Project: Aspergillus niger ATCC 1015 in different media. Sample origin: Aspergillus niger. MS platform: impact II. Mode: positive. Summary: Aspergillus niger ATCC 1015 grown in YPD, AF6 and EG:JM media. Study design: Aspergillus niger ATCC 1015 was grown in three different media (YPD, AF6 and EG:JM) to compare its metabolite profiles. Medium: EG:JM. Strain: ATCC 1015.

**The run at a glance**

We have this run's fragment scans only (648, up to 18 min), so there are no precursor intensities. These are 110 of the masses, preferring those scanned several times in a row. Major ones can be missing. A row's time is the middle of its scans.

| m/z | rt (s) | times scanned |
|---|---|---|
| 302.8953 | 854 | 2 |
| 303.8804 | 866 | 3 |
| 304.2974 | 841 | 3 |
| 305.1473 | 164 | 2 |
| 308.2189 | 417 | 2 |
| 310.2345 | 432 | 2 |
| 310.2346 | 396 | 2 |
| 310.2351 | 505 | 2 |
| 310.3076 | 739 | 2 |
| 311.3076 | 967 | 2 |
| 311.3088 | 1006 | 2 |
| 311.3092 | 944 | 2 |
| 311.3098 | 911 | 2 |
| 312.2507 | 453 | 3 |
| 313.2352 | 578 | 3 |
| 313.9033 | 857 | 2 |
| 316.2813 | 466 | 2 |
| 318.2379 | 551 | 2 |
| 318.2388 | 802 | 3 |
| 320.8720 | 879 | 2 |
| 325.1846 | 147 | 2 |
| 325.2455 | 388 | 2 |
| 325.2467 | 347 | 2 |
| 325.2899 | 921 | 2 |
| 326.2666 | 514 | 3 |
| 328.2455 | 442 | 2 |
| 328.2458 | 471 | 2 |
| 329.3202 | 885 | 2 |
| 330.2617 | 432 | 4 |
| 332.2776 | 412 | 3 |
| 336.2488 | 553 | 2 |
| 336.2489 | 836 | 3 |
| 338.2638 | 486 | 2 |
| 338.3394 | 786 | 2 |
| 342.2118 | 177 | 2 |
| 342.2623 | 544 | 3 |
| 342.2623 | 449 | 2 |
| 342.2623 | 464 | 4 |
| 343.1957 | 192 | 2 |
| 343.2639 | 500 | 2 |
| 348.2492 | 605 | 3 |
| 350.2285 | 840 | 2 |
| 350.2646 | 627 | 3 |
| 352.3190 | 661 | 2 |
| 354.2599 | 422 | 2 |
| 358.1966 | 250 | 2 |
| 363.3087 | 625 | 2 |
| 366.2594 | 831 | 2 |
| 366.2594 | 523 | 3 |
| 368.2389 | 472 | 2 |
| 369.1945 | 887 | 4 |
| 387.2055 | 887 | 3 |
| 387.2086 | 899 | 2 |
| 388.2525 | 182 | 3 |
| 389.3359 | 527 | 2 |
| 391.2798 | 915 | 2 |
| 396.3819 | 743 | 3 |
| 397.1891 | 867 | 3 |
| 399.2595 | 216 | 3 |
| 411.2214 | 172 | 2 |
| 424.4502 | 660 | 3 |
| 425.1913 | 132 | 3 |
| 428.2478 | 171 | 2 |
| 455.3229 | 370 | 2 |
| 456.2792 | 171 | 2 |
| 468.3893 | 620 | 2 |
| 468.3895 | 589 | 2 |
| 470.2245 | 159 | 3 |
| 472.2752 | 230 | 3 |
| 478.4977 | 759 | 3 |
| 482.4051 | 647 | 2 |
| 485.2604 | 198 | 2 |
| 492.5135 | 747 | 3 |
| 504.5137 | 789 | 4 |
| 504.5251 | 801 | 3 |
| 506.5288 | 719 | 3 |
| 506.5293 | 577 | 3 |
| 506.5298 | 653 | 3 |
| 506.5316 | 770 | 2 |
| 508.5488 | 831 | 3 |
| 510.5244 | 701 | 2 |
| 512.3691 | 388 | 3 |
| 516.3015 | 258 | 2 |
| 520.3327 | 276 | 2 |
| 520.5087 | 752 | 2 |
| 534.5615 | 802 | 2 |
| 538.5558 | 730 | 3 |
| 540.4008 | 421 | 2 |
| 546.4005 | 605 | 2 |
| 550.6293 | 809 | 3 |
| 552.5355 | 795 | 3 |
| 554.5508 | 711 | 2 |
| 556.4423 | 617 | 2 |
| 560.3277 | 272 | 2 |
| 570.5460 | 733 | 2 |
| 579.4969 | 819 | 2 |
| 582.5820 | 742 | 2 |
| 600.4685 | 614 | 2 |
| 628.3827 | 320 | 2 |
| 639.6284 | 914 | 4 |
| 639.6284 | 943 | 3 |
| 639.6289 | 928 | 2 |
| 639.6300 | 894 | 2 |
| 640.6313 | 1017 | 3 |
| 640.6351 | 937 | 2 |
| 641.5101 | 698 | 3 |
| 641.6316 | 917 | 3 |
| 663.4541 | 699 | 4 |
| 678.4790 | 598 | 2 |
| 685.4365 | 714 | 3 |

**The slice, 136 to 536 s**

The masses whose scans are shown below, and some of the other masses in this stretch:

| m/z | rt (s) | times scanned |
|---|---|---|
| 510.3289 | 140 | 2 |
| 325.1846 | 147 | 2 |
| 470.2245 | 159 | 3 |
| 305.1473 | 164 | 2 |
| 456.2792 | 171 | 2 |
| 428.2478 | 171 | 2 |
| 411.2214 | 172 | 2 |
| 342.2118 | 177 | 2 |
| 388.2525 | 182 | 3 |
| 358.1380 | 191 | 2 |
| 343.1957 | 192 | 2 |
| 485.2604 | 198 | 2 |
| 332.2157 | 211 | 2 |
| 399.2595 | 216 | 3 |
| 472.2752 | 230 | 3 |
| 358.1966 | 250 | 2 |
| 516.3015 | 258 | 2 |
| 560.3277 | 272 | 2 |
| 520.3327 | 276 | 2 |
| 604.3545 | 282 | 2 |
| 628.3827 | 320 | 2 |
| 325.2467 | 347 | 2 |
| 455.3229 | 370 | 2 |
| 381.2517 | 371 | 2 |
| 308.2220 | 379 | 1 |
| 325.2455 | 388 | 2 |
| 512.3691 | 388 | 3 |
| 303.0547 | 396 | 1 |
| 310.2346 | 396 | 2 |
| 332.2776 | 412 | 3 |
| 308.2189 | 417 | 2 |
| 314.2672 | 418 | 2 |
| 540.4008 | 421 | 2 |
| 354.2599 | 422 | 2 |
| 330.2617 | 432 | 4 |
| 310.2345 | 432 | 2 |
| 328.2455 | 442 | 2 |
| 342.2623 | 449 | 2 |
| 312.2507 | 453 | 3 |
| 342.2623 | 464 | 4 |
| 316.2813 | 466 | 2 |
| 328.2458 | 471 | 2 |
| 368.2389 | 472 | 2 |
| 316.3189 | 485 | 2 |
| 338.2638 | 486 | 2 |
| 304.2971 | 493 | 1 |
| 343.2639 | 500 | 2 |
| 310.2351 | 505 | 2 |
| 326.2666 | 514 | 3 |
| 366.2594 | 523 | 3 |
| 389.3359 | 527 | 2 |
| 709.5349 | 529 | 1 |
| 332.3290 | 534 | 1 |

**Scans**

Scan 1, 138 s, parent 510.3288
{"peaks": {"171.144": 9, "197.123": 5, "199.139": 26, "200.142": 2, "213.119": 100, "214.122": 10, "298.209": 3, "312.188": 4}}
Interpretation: [M+H]+ of C25H43N5O6; probably CC(C)C(N)C(=O)NC(C(=O)NC(C(=O)N1CCCC1C(=O)N1CCCC1C(=O)O)C(C)C)C(C)C or a near isomer. (p = 0.75). Class: Polypeptides.
Fragment ions: 197.123 = C5H17N4O4+; 213.119 = C5H17N4O5+

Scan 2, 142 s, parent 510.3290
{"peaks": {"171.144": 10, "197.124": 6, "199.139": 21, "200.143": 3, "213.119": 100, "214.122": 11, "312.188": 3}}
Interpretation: [M+H]+ of C25H43N5O6; probably CC(C)C(N)C(=O)NC(C(=O)NC(C(=O)N1CCCC1C(=O)N1CCCC1C(=O)O)C(C)C)C(C)C or a near isomer. (p = 0.76). Class: Polypeptides.
Fragment ions: 197.124 = C5H17N4O4+; 213.119 = C5H17N4O5+

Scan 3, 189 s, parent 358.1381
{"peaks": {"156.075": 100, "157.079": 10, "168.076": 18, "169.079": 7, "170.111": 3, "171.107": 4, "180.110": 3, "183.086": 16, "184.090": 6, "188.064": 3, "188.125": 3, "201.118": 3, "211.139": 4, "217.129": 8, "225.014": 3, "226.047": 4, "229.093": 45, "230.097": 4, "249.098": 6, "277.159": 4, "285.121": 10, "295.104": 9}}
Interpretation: Best ion formula, uncertain: C18H20N3O5+. (p = 0.59).
Fragment ions: 156.075 = C6H10N3O2+; 168.076 = C7H10N3O2+; 226.047 = C8H8N3O5+; 285.121 = C16H17N2O3+ (C2H3NO2 lost)

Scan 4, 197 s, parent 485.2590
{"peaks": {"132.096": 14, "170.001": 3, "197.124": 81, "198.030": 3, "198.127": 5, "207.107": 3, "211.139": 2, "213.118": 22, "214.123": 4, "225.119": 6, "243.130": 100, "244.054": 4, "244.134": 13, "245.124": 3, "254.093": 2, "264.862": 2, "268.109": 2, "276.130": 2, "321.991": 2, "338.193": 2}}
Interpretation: Best ion formula, uncertain: C22H37N4O8+. This scan alone may not settle the call. (p = 0.86).
Fragment ions: 197.124 = C5H17N4O4+; 213.118 = C5H17N4O5+; 225.119 = C6H17N4O5+; 243.130 = C6H19N4O6+; 244.054 = C8H10N3O6+

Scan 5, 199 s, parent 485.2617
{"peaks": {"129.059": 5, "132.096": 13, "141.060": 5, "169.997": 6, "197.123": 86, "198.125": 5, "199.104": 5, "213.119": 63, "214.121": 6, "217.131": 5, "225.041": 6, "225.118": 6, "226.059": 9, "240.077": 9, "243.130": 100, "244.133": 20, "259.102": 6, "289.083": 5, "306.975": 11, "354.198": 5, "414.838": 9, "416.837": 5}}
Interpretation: Ion formula C22H37N4O8+; adduct and structure open. This scan alone may not settle the call. (p = 0.92).
Fragment ions: 197.123 = C5H17N4O4+; 199.104 = C4H15N4O5+; 213.119 = C5H17N4O5+; 217.131 = C8H17N4O3+; 225.118 = C6H17N4O5+; 226.059 = C12H8N3O2+; 240.077 = C13H10N3O2+; 243.130 = C6H19N4O6+; 259.102 = C9H15N4O5+

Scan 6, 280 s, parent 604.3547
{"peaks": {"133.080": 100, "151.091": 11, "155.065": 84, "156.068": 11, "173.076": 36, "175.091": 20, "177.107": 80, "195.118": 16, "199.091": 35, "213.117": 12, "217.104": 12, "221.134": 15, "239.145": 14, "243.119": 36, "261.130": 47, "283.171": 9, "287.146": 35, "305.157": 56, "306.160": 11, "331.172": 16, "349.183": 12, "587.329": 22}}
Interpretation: Best ion formula, uncertain: C26H54NO14+. This scan alone may not settle the call. Much of the strong signal is not assigned to this ion.

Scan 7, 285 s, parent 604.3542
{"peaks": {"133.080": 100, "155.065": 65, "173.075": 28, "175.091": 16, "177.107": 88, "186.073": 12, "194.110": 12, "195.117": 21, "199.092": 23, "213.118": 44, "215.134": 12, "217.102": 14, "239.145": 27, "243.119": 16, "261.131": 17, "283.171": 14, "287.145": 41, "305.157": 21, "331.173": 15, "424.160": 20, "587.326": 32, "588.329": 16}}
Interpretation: Best ion formula, uncertain: C26H54NO14+. This scan alone may not settle the call. Much of the strong signal is not assigned to this ion.

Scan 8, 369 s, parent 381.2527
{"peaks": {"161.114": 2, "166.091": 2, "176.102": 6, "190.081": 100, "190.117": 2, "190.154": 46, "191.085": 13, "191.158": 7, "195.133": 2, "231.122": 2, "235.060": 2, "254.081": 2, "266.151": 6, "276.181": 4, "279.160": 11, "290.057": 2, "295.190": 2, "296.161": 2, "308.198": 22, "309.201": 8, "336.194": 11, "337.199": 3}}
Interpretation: Ion formula C24H33N2O2+; adduct and structure open. Much of the strong signal is not assigned to this ion.

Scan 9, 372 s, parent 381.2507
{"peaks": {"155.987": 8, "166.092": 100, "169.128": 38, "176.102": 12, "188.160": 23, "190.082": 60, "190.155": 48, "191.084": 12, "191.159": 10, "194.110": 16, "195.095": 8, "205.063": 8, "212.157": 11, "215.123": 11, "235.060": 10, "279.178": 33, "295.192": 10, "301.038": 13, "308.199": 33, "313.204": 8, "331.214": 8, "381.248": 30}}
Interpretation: Best ion formula, uncertain: C24H33N2O2+. This scan alone may not settle the call. Much of the strong signal is not assigned to this ion.

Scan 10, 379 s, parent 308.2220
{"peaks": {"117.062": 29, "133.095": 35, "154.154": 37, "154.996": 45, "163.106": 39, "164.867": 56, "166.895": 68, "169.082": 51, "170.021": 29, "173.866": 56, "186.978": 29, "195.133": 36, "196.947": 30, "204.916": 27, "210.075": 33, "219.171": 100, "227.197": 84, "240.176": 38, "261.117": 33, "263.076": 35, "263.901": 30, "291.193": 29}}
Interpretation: Best ion formula, uncertain: C18H30NO3+. Much of the strong signal is not assigned to this ion.

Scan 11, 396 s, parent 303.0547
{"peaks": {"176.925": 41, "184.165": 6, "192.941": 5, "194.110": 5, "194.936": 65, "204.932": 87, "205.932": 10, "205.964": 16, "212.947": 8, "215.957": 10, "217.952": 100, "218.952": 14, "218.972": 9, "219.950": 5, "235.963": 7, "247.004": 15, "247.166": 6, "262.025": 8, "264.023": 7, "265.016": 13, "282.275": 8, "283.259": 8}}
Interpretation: Likely inorganic or metal-containing ion. (p = 0.80)

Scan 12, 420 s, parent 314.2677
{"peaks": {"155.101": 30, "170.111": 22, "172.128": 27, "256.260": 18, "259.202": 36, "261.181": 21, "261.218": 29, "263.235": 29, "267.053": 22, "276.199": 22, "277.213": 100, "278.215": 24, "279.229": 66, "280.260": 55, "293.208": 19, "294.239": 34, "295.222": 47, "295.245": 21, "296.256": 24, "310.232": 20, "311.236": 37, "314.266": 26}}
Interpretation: Best ion formula, uncertain: C18H36NO3+. Much of the strong signal is not assigned to this ion.

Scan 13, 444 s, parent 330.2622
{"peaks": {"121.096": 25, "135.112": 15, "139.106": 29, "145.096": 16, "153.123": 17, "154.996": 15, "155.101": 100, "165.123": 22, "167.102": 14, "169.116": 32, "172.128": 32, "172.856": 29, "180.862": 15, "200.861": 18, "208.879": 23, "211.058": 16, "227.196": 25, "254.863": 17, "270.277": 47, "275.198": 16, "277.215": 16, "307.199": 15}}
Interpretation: Best ion formula, uncertain: C18H36NO4+. This scan alone may not settle the call. Much of the strong signal is not assigned to this ion.

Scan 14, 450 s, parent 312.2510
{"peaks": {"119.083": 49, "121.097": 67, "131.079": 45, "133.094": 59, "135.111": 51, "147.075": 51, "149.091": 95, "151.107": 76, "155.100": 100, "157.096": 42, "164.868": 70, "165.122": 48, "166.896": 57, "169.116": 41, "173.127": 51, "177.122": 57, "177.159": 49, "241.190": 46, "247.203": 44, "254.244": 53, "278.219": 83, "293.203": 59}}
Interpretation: Best ion formula, uncertain: C18H34NO3+. This scan alone may not settle the call. Much of the strong signal is not assigned to this ion.

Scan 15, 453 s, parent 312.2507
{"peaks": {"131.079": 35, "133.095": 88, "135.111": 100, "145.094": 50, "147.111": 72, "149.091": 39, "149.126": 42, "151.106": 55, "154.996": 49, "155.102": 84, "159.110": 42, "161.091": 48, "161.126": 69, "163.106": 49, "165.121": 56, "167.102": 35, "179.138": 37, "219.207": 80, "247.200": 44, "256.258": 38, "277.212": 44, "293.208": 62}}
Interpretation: Best ion formula, uncertain: C18H34NO3+. This scan alone may not settle the call. Much of the strong signal is not assigned to this ion.

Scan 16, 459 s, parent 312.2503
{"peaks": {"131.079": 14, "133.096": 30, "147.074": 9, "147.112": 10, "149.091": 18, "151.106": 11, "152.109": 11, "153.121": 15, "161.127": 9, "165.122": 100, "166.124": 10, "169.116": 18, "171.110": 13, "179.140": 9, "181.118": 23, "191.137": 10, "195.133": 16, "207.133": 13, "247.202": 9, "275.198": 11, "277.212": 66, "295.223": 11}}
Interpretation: Best ion formula, uncertain: C18H34NO3+. This scan alone may not settle the call. Much of the strong signal is not assigned to this ion.

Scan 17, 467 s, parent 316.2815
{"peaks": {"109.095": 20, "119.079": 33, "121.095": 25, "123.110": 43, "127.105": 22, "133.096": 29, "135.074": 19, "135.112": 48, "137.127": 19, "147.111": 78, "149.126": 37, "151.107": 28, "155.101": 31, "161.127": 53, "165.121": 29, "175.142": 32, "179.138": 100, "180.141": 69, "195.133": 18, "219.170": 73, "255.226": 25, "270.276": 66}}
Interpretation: Best ion formula, uncertain: C18H38NO3+. This scan alone may not settle the call. Much of the strong signal is not assigned to this ion.

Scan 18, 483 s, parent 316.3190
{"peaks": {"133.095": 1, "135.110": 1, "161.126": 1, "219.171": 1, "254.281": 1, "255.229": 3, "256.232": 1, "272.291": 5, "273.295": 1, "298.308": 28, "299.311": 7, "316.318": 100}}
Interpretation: Best ion formula, uncertain: C19H42NO2+. (p = 0.85).
Fragment ions: 298.308 = C19H40NO+ (H2O lost); 316.318 = C19H42NO2+ (precursor)

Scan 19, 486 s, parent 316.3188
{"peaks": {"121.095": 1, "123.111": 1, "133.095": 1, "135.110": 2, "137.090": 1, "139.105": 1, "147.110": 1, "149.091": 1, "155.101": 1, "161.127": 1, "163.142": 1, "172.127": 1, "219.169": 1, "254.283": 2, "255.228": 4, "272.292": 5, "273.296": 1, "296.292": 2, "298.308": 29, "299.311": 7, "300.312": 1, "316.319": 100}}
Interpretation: Best ion formula, uncertain: C19H42NO2+. (p = 0.85).
Fragment ions: 254.283 = C17H36N+ (C2H6O2 lost); 272.292 = C17H38NO+ (C2H4O lost); 298.308 = C19H40NO+ (H2O lost); 316.319 = C19H42NO2+ (precursor)

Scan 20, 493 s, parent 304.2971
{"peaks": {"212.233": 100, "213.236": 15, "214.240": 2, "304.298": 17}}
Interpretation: Best ion formula, uncertain: C21H38N+. This scan alone may not settle the call. Much of the strong signal is not assigned to this ion.

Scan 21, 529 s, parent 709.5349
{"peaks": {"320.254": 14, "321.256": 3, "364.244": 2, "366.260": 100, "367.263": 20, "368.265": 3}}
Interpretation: Best ion formula, uncertain: C38H74N2NaO8+. (p = 0.54).
Fragment ions: 320.254 = C18H35NNaO2+

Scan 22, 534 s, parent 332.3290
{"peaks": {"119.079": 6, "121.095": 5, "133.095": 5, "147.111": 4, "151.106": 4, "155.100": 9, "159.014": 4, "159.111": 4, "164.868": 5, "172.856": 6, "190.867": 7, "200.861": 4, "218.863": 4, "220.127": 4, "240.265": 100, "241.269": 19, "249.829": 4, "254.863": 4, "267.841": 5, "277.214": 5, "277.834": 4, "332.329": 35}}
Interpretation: Best ion formula, uncertain: C23H42N+. Much of the strong signal is not assigned to this ion.

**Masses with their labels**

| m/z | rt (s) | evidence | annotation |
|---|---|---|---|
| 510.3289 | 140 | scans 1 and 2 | likely CC(C)C(N)C(=O)NC(C(=O)NC(C(=O)N1CCCC1C(=O)N1CCCC1C(=O)O)C(C)C)C(C)C or an isomer, C25H43N5O6 [M+H]+ |
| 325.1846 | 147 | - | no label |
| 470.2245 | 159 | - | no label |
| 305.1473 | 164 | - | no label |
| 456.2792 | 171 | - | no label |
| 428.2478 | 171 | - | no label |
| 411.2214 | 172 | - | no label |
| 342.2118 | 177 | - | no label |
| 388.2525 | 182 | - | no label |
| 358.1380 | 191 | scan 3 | tentatively C18H20N3O5+ |
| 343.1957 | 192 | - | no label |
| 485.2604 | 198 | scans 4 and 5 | tentatively C22H37N4O8+ |
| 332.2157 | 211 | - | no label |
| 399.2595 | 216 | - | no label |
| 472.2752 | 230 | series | likely an ethoxylated polymer, one of a series with steps of C2H4O |
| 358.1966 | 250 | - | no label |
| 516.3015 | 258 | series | likely an ethoxylated polymer, one of a series with steps of C2H4O |
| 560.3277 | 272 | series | likely an ethoxylated polymer, one of a series with steps of C2H4O |
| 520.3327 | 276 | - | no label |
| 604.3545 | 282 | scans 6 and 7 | tentatively C26H54NO14+ (the spectrum may be mixed), in a PEG-type series, so probably a contaminant |
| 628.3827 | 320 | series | likely an ethoxylated polymer, one of a series with steps of C2H4O |
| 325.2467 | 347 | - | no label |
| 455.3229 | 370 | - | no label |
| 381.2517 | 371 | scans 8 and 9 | probably C24H33N2O2+ (the spectrum may be mixed) |
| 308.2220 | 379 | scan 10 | tentatively C18H30NO3+ (the spectrum may be mixed) |
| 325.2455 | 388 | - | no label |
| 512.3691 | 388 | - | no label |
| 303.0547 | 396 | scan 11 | probably an inorganic or metal-containing ion |
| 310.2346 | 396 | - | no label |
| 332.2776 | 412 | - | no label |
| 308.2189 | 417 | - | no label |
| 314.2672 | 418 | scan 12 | tentatively C18H36NO3+ (the spectrum may be mixed) |
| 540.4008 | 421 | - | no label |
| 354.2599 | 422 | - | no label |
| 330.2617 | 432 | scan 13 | tentatively C18H36NO4+ (the spectrum may be mixed) |
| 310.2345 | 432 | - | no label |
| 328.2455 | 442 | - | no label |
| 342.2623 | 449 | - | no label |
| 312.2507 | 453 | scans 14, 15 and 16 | tentatively C18H34NO3+ (the spectrum may be mixed) |
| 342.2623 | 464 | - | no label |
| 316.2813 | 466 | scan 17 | tentatively C18H38NO3+ (the spectrum may be mixed) |
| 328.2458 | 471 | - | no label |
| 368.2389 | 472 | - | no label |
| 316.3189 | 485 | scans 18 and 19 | tentatively C19H42NO2+ |
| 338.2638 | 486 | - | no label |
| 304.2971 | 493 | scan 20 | tentatively C21H38N+ (the spectrum may be mixed) |
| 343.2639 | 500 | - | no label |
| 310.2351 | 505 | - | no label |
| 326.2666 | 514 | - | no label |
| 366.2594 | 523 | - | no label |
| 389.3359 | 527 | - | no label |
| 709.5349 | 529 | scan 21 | tentatively C38H74N2NaO8+ |
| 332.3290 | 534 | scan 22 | tentatively C23H42N+ (the spectrum may be mixed) |